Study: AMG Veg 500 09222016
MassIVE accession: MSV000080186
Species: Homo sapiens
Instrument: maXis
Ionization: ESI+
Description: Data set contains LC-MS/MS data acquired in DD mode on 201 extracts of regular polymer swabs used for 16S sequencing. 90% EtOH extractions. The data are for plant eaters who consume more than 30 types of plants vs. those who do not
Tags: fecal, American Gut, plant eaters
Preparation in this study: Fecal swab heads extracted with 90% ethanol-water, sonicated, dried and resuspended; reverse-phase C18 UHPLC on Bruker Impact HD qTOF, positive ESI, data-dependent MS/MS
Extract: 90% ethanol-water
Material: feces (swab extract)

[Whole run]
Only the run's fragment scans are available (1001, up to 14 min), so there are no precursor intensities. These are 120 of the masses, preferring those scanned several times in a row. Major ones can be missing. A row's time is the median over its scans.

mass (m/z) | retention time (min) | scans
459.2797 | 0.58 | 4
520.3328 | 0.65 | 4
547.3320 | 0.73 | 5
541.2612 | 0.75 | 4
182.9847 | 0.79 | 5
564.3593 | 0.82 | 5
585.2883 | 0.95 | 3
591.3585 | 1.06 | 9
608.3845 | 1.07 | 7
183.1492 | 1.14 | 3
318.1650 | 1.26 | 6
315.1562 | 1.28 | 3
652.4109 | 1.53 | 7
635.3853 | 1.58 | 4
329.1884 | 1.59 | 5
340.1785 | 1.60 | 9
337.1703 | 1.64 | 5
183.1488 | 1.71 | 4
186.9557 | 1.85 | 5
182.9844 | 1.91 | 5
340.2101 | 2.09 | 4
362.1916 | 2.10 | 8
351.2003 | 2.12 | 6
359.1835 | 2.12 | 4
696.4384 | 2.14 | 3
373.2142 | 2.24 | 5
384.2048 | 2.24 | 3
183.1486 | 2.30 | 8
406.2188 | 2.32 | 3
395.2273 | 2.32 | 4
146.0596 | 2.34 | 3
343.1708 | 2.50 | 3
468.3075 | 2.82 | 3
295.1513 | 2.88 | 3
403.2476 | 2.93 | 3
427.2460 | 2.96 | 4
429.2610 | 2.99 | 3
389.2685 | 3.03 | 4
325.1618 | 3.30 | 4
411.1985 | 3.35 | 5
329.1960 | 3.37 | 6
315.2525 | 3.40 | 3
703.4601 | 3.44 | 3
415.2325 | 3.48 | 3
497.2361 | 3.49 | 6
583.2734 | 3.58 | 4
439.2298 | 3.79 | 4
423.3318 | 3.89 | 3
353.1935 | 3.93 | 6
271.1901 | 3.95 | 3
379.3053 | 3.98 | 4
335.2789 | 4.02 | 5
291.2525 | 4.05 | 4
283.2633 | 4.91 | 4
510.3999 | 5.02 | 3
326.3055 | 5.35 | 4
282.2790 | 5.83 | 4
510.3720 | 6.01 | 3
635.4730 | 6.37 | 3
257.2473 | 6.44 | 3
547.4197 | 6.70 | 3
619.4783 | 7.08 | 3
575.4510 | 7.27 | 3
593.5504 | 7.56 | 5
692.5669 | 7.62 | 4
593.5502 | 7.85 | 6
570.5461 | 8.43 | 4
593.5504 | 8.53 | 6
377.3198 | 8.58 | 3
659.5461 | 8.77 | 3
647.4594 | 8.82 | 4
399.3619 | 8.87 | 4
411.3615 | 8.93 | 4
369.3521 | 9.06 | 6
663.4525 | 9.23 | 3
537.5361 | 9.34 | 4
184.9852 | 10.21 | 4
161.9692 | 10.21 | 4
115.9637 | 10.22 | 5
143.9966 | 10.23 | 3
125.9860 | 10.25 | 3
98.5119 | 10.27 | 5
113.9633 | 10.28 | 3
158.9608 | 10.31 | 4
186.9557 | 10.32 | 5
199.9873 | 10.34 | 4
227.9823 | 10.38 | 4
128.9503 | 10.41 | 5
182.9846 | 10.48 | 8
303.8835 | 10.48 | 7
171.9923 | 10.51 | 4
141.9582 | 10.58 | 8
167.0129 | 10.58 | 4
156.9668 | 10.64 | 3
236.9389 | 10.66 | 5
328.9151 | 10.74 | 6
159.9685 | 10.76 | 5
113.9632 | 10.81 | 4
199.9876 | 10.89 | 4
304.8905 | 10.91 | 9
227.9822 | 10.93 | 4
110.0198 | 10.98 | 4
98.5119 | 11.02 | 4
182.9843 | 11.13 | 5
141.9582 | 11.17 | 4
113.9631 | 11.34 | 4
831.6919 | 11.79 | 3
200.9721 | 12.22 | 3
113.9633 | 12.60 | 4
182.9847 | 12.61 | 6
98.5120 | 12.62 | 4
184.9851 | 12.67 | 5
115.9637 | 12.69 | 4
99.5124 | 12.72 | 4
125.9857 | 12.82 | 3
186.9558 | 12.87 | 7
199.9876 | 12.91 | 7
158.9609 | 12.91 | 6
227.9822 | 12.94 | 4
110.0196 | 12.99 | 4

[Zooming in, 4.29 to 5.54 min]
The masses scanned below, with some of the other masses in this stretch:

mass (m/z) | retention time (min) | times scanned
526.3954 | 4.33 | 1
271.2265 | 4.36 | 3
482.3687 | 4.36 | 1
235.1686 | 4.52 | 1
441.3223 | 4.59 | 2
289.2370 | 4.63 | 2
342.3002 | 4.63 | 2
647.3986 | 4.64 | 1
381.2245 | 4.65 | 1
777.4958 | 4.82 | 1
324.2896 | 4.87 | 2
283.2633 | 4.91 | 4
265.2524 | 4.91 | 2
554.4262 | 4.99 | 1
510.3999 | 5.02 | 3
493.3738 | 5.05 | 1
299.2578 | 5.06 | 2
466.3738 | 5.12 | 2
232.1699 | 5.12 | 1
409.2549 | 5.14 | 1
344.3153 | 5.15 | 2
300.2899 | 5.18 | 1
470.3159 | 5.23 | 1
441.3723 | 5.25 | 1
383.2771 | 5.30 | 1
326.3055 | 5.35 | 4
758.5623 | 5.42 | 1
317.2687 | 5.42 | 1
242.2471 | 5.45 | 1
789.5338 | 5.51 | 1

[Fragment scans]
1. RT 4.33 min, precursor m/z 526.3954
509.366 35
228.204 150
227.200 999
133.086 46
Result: [M+NH4]+ of C26H52O9; probably CCCCCCCCCCCC(=O)OCCOCCOCCOCCOCCOCCOCCO or a near isomer. Estimated probability 0.73. Class: Fatty Acyls.
Peaks: 133.086 C6H13O3+ | 227.200 C14H27O2+

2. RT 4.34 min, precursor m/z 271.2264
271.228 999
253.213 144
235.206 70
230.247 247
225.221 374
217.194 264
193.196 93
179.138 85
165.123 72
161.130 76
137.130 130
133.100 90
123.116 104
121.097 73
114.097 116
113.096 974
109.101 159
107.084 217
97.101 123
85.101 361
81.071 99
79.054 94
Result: Mass differences fit CH2O2 to 225.221, 3 H2O to 217.194. Tentative formulas, best first: C16H31O3+, score 0.93. If C16H31O3+: peaks explained: 235.206 C16H27O+, 225.221 C15H29O+, 217.194 C16H25+, 133.100 C10H13+, 123.116 C9H15+, 113.096 C7H13O+, 109.101 C8H13+, 107.084 C8H11+, 97.101 C7H13+, 85.101 C6H13+, 79.054 C6H7+. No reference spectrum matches.

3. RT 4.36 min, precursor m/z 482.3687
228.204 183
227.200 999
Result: [M+NH4]+ of C24H48O8; probably CCCCCCCCCCCC(=O)OCCOCCOCCOCCOCCOCCO or a near isomer. Estimated probability 0.77. Class: Fatty Acyls.
Peaks: 227.200 C14H27O2+

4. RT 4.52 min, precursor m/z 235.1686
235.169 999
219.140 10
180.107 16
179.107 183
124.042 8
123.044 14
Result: [M+H]+ of C15H22O2: 3,5-Ditert-butyl-4-hydroxybenzaldehyde, CC(C)(C)c1cc(C=O)cc(C(C)(C)C)c1O. Estimated probability 0.91.
Candidates for C15H22O2 [M+H]+, with the chance of each: 3,5-Ditert-butyl-4-hydroxybenzaldehyde, CC(C)(C)c1cc(C=O)cc(C(C)(C)C)c1O, p=0.91 | 3,5-Di-tert-butylsalicylaldehyde, CC(C)(C)c1cc(C=O)c(O)c(C(C)(C)C)c1, p=0.05 | not listed, p=0.04
Peaks: 123.044 C7H7O2+ loss of C8H16 | 179.107 C11H15O2+ (piece *c1cc(C=O)cc(C(C)(C)C)c1O) | 235.169 C15H23O2+ precursor

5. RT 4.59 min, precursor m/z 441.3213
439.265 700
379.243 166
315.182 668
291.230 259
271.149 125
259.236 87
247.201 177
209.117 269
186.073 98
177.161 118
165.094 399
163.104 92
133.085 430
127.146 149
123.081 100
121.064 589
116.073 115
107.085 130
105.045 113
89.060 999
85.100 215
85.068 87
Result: Ion formula C25H45O6+; adduct and structure open. A better scan would help confirm this.

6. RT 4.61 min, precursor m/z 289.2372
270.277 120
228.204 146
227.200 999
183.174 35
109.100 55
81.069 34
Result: Tentative formulas, best first: C16H33O4+, score 0.44. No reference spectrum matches.

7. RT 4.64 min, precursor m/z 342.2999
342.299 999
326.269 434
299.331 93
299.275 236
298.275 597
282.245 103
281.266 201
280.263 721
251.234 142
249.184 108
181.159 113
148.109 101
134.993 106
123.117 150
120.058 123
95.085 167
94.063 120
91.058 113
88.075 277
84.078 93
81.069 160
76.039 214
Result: Best ion formula, uncertain: C20H40NO3+.

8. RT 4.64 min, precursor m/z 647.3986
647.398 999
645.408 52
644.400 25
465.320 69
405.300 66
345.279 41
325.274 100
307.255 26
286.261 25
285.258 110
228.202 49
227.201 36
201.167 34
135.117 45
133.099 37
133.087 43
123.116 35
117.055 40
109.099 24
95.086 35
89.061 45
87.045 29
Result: Fragments with one fitting formula: 135.117 C10H15+, 123.116 C9H15+, 95.086 C7H11+. No confident formula. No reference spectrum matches.

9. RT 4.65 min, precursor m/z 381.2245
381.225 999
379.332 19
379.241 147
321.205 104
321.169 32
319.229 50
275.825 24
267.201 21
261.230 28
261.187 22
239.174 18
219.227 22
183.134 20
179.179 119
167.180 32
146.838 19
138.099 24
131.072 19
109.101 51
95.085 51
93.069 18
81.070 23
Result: Ion formula C19H34NaO6+; adduct and structure open. A better scan would help confirm this.

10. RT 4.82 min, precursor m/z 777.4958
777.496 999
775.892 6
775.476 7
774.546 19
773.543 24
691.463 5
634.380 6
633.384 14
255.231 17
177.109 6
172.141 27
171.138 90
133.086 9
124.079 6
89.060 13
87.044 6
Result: Best ion formula, uncertain: C38H74NaO14+. Estimated probability 0.72.
Peaks: 87.044 C4H7O2+ | 89.060 C4H9O2+ | 133.086 C6H13O3+ | 171.138 C10H19O2+ | 255.231 C16H31O2+ | 691.463 C36H67O12+ | 777.496 C38H74NaO14+ precursor

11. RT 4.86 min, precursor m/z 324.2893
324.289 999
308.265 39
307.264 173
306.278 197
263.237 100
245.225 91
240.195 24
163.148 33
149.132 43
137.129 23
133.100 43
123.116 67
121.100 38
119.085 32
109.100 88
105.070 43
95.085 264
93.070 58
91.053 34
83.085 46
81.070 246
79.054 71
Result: Likely formula C20H37NO2 ([M+H]+, ion C20H38NO2+). Estimated probability 0.96.
Peaks: 79.054 C6H7+ | 81.070 C6H9+ | 83.085 C6H11+ | 93.070 C7H9+ | 95.085 C7H11+ | 105.070 C8H9+ | 119.085 C9H11+ | 121.100 C9H13+ | 123.116 C9H15+ | 133.100 C10H13+ | 149.132 C11H17+ loss of C9H21NO2 | 163.148 C12H19+ loss of C8H19NO2 | 240.195 C14H26NO2+ loss of C6H12 | 245.225 C18H29+ | 263.237 C18H31O+ loss of C2H7NO | 306.278 C20H36NO+ loss of H2O | 324.289 C20H38NO2+ precursor

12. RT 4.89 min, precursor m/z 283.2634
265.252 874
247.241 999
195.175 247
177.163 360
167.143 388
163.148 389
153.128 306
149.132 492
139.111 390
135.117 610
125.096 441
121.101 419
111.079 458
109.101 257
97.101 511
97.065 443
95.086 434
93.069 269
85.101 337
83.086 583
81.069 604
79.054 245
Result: C18H34O2, [M+H]+: FA 18:1 or an isomer (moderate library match). The chain is known only by its carbons and double bonds. Class: fatty acid.
Peaks: 95.086 C7H11+ loss of C11H24O2 | 97.065 C6H9O+ loss of C12H26O | 97.101 C7H13+ loss of C11H22O2 | 109.101 C8H13+ loss of C10H22O2 | 111.079 C7H11O+ loss of C11H24O | 121.101 C9H13+ | 125.096 C8H13O+ loss of C10H22O | 135.117 C10H15+ | 139.111 C9H15O+ loss of C9H20O | 149.132 C11H17+ | 153.128 C10H17O+ loss of C8H18O | 167.143 C11H19O+ loss of C7H16O | 247.241 C18H31+ loss of 2 H2O | 265.252 C18H33O+ loss of H2O

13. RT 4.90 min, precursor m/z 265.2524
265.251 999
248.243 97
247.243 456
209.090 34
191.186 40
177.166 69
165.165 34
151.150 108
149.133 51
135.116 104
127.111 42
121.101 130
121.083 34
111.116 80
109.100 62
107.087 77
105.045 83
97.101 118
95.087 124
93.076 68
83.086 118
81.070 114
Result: Appears at about the same time as scan 12, and together they fit one molecule, C18H34O2, as [M+H]+ there and [M+H-H2O]+ here. That would make the ion C18H33O+.

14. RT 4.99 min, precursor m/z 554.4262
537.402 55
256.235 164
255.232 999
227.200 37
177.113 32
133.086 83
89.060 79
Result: [M+NH4]+ of C28H56O9; probably CCCCCCCCCCCCCC(=O)OCCOCCOCCOCCOCCOCCOCCO or a near isomer. Estimated probability 0.74. Class: Fatty Acyls.
Peaks: 89.060 C4H9O2+ | 133.086 C6H13O3+ | 255.232 C16H31O2+

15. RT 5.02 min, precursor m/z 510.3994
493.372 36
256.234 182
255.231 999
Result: Tentatively CCCCCCCCCCCCCC(=O)OCCOCCOCCOCCOCCOCCO or a related isomer (C26H52O8, [M+NH4]+). Estimated probability 0.60. Class: Fatty Acyls.
Peaks: 255.231 C16H31O2+

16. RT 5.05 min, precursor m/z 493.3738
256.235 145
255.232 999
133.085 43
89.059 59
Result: Appears at about the same time as scan 15, and together they fit one molecule, C26H52O8, as [M+NH4]+ there and [M+H]+ here. Tentatively CCCCCCCCCCCCCC(=O)OCCOCCOCCOCCOCCOCCO or a related isomer (C26H52O8, [M+H]+). Estimated probability 0.68. Class: Fatty Acyls.
Peaks: 89.059 C4H9O2+ | 133.085 C6H13O3+ | 255.232 C16H31O2+

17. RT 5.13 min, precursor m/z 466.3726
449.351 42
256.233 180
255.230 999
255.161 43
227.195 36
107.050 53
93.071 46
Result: Tentative formulas, best first: C24H52NO7+, score 0.19. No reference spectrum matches.

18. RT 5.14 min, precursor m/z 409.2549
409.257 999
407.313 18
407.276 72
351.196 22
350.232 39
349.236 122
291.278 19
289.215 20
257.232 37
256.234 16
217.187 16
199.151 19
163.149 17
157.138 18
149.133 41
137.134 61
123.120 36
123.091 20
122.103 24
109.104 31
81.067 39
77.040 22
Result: Best ion formula, uncertain: C21H38NaO6+. A better scan would help confirm this.

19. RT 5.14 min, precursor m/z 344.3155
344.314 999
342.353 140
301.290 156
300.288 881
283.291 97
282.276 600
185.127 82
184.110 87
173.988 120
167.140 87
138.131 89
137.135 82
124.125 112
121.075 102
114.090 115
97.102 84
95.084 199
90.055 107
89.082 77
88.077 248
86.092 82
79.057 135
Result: Ion formula C20H42NO3+; adduct and structure open.

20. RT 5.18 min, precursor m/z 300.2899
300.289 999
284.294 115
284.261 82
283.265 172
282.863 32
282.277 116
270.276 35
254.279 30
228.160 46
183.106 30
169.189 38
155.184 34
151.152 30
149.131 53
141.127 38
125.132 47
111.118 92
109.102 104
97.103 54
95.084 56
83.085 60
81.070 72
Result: Ion formula C18H38NO2+; adduct and structure open.

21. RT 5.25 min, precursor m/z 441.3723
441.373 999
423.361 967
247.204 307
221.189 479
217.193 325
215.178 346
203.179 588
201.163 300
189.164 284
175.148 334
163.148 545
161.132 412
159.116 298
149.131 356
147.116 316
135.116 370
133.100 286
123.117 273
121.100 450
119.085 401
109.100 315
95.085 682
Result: Ion formula C30H49O2+; adduct and structure open. Estimated probability 1.00. Class: Prenol lipids.
Peaks: 95.085 C7H11+ | 109.100 C8H13+ | 119.085 C9H11+ | 121.100 C9H13+ | 123.117 C9H15+ | 133.100 C10H13+ | 135.116 C10H15+ | 147.116 C11H15+ | 159.116 C12H15+ | 161.132 C12H17+ | 163.148 C12H19+ | 175.148 C13H19+ | 201.163 C15H21+ | 203.179 C15H23+ | 215.178 C16H23+ | 221.189 C15H25O+ | 247.204 C17H27O+ loss of C13H22O | 423.361 C30H47O+ loss of H2O | 441.373 C30H49O2+ precursor

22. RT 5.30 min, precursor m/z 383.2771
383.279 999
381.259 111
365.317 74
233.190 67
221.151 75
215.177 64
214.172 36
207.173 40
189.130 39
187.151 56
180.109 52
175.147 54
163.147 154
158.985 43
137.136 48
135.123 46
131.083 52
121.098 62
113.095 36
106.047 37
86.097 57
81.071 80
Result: Fragments with one fitting formula: 163.147 C12H19+. No confident formula. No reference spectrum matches.

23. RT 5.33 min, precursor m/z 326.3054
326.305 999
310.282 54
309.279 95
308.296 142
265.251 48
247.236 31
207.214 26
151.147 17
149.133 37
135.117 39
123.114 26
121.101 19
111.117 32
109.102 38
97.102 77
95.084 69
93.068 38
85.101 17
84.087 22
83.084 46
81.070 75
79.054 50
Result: Ion formula C20H40NO2+; adduct and structure open.

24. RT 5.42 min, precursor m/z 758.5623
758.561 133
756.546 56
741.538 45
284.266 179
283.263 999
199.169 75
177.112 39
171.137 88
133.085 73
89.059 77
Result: [M+NH4]+ of C38H76O13; probably CCCCCCCCCCCCCCCC(=O)OCCOCCOCCOCCOCCOCCOCCOCCOCCOCCOCCO or a near isomer. Estimated probability 0.70. Class: Fatty Acyls.
Peaks: 89.059 C4H9O2+ | 133.085 C6H13O3+ | 171.137 C10H19O2+ | 199.169 C12H23O2+ | 283.263 C18H35O2+ | 758.561 C38H80NO13+ precursor

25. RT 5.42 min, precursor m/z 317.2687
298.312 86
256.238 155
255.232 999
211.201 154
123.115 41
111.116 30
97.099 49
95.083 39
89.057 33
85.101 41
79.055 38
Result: Ion formula C18H37O4+; adduct and structure open. A better scan would help confirm this.

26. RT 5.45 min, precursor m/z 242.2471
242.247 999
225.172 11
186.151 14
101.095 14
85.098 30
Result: Best ion formula, uncertain: C15H32NO+. A better scan would help confirm this.

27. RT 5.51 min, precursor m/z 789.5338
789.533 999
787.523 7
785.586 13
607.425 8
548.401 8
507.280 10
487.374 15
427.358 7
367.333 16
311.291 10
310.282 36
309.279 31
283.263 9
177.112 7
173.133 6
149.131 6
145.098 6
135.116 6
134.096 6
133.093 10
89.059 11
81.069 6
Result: Fragments with one fitting formula: 135.116 C10H15+, 134.096 C9H12N+, 89.059 C4H9O2+. Commonly read as 89.059 (polyethylene glycol unit), though other structures fit. No confident formula. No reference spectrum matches.

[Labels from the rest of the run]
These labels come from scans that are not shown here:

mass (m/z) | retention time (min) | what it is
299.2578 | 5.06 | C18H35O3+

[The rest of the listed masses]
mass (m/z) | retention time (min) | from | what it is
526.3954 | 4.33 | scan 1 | likely CCCCCCCCCCCC(=O)OCCOCCOCCOCCOCCOCCOCCO or an isomer, C26H52O9 [M+NH4]+, usually a lab contaminant
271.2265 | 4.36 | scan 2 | unlabelled
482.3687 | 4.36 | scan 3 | likely CCCCCCCCCCCC(=O)OCCOCCOCCOCCOCCOCCO or an isomer, C24H48O8 [M+NH4]+, usually a lab contaminant
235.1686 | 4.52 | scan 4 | 3,5-Ditert-butyl-4-hydroxybenzaldehyde, C15H22O2 [M+H]+, usually a lab contaminant
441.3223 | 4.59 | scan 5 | probably C25H45O6+
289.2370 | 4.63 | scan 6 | unlabelled
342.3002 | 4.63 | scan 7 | tentatively C20H40NO3+
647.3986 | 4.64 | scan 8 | unlabelled
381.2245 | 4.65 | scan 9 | probably C19H34NaO6+
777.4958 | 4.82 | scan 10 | tentatively C38H74NaO14+
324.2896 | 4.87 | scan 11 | probably C20H37NO2 [M+H]+
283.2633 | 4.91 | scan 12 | tentatively FA 18:1 or an isomer, C18H34O2 [M+H]+
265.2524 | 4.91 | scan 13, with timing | probably [M+H-H2O]+ of the molecule that gives 283.2633 (tentatively FA 18:1 or an isomer)
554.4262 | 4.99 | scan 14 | likely CCCCCCCCCCCCCC(=O)OCCOCCOCCOCCOCCOCCOCCO or an isomer, C28H56O9 [M+NH4]+, usually a lab contaminant
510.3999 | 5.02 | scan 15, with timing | probably [M+NH4]+ of the molecule that gives 493.3738 (tentatively CCCCCCCCCCCCCC(=O)OCCOCCOCCOCCOCCOCCO or an isomer), usually a lab contaminant
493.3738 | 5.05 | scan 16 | tentatively CCCCCCCCCCCCCC(=O)OCCOCCOCCOCCOCCOCCO or an isomer, C26H52O8 [M+H]+, usually a lab contaminant
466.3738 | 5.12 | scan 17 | unlabelled
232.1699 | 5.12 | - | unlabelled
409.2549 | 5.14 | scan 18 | tentatively C21H38NaO6+
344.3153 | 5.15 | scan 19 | probably C20H42NO3+
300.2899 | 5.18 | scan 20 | probably C18H38NO2+
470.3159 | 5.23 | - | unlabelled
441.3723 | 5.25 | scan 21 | C30H49O2+
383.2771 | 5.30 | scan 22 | unlabelled
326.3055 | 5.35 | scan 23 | probably C20H40NO2+
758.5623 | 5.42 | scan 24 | likely CCCCCCCCCCCCCCCC(=O)OCCOCCOCCOCCOCCOCCOCCOCCOCCOCCOCCO or an isomer, C38H76O13 [M+NH4]+, usually a lab contaminant
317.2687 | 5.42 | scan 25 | probably C18H37O4+
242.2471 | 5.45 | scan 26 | tentatively C15H32NO+
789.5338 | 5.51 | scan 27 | unlabelled

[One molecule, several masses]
- At 4.91 min, 2 masses probably come from one molecule, tentatively FA 18:1 or an isomer (C18H34O2): 283.2633 [M+H]+ and 265.2524 [M+H-H2O]+.
- At 5.05 min, 2 masses probably come from one molecule, tentatively CCCCCCCCCCCCCC(=O)OCCOCCOCCOCCOCCOCCO or an isomer (C26H52O8), usually a lab contaminant: 493.3738 [M+H]+ and 510.3999 [M+NH4]+.